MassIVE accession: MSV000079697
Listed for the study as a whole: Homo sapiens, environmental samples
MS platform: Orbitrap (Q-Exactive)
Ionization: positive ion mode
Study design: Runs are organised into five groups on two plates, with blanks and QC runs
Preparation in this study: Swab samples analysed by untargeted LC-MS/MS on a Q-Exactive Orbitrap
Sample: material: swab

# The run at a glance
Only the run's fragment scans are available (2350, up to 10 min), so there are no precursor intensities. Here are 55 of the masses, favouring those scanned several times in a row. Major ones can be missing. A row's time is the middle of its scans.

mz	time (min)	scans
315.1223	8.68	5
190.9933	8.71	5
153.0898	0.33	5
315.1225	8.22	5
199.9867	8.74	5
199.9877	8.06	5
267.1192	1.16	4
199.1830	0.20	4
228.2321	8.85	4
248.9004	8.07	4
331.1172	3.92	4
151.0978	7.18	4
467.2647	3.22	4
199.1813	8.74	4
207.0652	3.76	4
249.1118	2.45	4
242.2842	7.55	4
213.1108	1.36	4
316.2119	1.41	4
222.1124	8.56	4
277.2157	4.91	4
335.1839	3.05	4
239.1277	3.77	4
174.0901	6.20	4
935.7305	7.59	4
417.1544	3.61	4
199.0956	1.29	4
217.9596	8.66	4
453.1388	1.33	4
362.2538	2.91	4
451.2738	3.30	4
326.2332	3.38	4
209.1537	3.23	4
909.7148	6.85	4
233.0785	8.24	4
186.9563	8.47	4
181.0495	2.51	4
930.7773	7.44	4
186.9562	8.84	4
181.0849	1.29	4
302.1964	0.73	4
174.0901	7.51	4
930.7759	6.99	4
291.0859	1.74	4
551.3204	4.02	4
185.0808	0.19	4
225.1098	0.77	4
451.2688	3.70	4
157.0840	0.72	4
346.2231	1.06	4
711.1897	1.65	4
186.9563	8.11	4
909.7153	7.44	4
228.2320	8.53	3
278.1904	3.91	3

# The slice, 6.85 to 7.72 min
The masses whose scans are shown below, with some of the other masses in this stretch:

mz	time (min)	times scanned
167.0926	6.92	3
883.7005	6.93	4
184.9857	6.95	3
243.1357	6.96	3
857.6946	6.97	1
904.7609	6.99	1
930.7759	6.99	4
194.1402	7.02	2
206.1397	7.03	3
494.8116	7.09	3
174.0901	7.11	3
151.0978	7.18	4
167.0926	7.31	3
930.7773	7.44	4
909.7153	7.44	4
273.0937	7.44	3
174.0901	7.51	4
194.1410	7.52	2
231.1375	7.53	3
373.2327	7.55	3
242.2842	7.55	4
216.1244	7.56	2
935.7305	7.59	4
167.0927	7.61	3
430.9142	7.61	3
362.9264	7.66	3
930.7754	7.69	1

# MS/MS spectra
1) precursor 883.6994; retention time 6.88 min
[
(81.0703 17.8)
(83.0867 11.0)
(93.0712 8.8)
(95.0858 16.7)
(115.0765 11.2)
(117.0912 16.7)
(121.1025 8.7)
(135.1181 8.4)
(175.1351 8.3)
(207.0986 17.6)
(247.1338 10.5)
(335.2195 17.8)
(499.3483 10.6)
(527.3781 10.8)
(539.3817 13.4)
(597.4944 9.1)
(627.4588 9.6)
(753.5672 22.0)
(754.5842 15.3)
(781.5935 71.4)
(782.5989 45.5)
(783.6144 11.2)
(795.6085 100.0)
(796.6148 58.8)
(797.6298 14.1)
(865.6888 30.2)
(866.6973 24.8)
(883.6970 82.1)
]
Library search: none. No formula scored well. Losses from the precursor: H2O to 865.6888. Fragments with one fitting formula: 117.0912 C6H13O2+, 95.0858 C7H11+, 81.0703 C6H9+.

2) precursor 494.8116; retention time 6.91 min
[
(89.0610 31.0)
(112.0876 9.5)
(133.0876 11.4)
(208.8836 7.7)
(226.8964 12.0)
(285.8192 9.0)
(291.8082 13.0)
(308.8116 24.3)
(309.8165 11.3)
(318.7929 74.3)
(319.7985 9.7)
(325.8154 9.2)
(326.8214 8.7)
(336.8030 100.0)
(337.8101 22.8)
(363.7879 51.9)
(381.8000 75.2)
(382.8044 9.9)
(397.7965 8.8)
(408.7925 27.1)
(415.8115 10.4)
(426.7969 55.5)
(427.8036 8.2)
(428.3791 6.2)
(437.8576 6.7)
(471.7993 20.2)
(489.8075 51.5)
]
Likely inorganic or metal-containing ion. Confidence 0.80.

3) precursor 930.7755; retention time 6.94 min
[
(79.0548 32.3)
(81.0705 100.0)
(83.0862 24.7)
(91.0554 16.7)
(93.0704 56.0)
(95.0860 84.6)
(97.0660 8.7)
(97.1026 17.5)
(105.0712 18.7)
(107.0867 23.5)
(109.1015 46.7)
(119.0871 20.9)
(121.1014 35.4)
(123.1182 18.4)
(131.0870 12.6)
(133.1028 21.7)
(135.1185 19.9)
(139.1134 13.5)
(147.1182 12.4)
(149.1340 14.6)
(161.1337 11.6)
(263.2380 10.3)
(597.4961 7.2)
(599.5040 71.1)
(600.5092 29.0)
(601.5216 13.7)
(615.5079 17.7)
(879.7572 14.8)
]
Ion formula probably C57H104NO8+. Confidence 0.54.
Peaks: 79.0548 C6H7+; 81.0705 C6H9+; 83.0862 C6H11+; 93.0704 C7H9+; 95.0860 C7H11+; 107.0867 C8H11+; 109.1015 C8H13+; 161.1337 C12H17+; 263.2380 C18H31O+; 599.5040 C39H67O4+; 601.5216 C39H69O4+; 879.7572 C53H101NO8+•

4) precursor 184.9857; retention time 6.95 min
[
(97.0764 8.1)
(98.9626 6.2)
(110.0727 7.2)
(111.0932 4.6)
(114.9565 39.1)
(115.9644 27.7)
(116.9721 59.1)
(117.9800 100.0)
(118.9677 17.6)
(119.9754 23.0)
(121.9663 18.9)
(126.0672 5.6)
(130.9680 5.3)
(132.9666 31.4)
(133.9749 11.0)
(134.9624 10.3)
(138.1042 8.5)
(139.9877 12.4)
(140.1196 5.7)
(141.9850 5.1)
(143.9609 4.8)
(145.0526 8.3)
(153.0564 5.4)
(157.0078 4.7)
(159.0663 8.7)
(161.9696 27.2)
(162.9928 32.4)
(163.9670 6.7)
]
Likely inorganic or metal-containing ion. Confidence 0.80.

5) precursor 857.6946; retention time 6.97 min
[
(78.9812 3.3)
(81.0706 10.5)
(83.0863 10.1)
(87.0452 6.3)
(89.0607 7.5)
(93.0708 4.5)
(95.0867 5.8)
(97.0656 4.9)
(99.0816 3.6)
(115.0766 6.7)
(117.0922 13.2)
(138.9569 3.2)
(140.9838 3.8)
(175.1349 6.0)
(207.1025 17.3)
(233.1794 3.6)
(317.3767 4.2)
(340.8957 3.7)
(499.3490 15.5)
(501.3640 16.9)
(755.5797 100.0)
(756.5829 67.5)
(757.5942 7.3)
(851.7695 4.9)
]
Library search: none. No formula scored well. Fragments with one fitting formula: 83.0863 C6H11+, 81.0706 C6H9+.

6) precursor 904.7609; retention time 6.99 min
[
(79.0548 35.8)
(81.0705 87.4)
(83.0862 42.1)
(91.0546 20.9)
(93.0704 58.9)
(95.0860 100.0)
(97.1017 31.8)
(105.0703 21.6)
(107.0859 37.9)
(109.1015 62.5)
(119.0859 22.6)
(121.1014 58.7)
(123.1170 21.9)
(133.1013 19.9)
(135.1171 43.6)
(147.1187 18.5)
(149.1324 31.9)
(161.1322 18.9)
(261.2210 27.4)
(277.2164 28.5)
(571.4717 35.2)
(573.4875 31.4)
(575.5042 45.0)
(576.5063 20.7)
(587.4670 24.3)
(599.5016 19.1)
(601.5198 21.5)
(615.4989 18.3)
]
Ion formula probably C55H102NO8+.
Peaks: 79.0548 C6H7+; 81.0705 C6H9+; 83.0862 C6H11+; 91.0546 C7H7+; 93.0704 C7H9+; 95.0860 C7H11+; 97.1017 C7H13+; 105.0703 C8H9+; 107.0859 C8H11+; 109.1015 C8H13+; 119.0859 C9H11+; 123.1170 C9H15+; 133.1013 C10H13+; 135.1171 C10H15+; 149.1324 C11H17+; 161.1322 C12H17+; 261.2210 C18H29O+; 277.2164 C18H29O2+; 571.4717 C37H63O4+; 573.4875 C37H65O4+; 575.5042 C37H67O4+; 587.4670 C37H63O5+; 601.5198 C39H69O4+; 615.4989 C39H67O5+

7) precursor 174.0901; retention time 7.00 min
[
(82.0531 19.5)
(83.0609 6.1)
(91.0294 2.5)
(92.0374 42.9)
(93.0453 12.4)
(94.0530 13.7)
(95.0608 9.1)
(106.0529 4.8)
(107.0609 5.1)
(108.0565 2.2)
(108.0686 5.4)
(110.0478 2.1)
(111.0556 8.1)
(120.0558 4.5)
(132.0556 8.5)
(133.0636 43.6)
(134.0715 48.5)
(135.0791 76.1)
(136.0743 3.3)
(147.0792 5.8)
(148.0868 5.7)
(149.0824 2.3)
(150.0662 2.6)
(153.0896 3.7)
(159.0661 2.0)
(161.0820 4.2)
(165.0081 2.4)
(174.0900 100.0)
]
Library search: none. No formula scored well. Fragments with one fitting formula: 134.0715 C7H8N3+, 132.0556 C7H6N3+, 120.0558 C6H6N3+, 107.0609 C6H7N2+.

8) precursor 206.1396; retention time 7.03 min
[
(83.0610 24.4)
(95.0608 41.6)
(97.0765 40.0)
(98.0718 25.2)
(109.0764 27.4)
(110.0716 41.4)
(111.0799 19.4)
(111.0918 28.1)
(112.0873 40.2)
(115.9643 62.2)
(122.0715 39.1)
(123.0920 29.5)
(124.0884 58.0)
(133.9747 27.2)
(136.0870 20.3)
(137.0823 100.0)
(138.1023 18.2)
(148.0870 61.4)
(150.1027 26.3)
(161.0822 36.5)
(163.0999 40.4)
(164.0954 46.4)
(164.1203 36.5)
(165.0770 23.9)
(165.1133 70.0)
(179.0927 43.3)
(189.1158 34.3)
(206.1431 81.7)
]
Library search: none. No formula scored well. Losses from the precursor: C2H7N to 161.0822. Fragments with one fitting formula: 161.0822 C8H9N4+, 150.1027 C8H12N3+, 148.0870 C8H10N3+, 138.1023 C7H12N3+, 137.0823 C6H9N4+, 136.0870 C7H10N3+, 122.0715 C6H8N3+, 112.0873 C5H10N3+, 111.0918 C6H11N2+, 110.0716 C5H8N3+, 109.0764 C6H9N2+, 98.0718 C4H8N3+, 97.0765 C5H9N2+, 95.0608 C5H7N2+, 83.0610 C4H7N2+. Often a marker: 110.0716 (histidine immonium); isomers are possible.

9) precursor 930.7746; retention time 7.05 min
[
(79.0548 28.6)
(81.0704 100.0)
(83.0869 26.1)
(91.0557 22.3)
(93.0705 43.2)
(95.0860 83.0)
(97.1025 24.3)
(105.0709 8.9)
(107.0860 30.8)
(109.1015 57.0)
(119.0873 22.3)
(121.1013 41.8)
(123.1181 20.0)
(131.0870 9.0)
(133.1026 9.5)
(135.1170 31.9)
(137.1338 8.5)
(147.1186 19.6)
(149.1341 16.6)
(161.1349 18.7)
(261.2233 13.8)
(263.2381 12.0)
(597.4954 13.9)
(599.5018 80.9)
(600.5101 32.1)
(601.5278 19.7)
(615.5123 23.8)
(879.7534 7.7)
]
Ion formula probably C57H104NO8+. Confidence 0.54.
Peaks: 79.0548 C6H7+; 81.0704 C6H9+; 93.0705 C7H9+; 95.0860 C7H11+; 105.0709 C8H9+; 107.0860 C8H11+; 109.1015 C8H13+; 135.1170 C10H15+; 263.2381 C18H31O+; 600.5101 C39H68O4+•

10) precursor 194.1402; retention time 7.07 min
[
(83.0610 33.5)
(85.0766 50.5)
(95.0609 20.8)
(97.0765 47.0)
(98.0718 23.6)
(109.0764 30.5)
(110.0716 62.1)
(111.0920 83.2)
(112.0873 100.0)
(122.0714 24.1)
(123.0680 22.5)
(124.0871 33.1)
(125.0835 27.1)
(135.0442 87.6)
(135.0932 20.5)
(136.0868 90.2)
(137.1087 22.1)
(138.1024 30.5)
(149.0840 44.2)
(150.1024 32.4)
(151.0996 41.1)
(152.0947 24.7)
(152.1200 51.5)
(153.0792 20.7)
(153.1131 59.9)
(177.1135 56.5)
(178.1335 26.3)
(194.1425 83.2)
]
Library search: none. No formula scored well. Losses from the precursor: NH3 to 177.1135, C3H6 to 152.0947. Fragments with one fitting formula: 153.1131 C7H13N4+, 150.1024 C8H12N3+, 138.1024 C7H12N3+, 136.0868 C7H10N3+, 124.0871 C6H10N3+, 122.0714 C6H8N3+, 112.0873 C5H10N3+, 111.0920 C6H11N2+, 110.0716 C5H8N3+, 109.0764 C6H9N2+, 98.0718 C4H8N3+, 97.0765 C5H9N2+, 95.0609 C5H7N2+, 85.0766 C4H9N2+, 83.0610 C4H7N2+. Often a marker: 110.0716 (histidine immonium); isomers are possible.

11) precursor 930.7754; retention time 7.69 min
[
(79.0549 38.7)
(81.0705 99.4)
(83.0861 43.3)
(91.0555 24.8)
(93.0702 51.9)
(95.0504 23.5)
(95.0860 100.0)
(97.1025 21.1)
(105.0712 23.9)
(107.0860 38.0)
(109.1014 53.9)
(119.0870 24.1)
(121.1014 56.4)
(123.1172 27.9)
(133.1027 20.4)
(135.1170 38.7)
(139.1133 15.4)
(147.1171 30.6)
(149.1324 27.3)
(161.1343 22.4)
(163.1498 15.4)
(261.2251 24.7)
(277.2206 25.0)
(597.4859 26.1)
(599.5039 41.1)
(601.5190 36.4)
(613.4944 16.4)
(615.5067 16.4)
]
Ion formula probably C57H104NO8+.
Peaks: 79.0549 C6H7+; 81.0705 C6H9+; 83.0861 C6H11+; 93.0702 C7H9+; 95.0860 C7H11+; 107.0860 C8H11+; 109.1014 C8H13+; 123.1172 C9H15+; 135.1170 C10H15+; 147.1171 C11H15+; 149.1324 C11H17+; 599.5039 C39H67O4+; 601.5190 C39H69O4+

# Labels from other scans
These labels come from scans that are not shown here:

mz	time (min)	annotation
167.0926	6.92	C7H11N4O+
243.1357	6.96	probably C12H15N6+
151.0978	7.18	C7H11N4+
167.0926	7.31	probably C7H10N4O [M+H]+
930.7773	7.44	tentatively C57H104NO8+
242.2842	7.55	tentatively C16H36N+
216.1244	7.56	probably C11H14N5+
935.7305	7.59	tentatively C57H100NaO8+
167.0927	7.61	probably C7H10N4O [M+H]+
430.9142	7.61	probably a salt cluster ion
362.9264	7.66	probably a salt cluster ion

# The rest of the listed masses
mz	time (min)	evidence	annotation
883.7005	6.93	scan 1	no label
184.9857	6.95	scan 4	probably an inorganic or metal-containing ion
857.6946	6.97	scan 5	no label
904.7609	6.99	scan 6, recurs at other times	tentatively C55H102NO8+ (perhaps background, or a peak's tail)
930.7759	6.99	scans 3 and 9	tentatively C57H104NO8+
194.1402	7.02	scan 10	no label
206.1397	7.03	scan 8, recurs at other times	no label (perhaps background, or a peak's tail)
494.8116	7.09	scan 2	probably an inorganic or metal-containing ion
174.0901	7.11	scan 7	no label
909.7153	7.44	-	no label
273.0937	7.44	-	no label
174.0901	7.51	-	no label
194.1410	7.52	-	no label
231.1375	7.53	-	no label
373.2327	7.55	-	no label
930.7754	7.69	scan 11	tentatively C57H104NO8+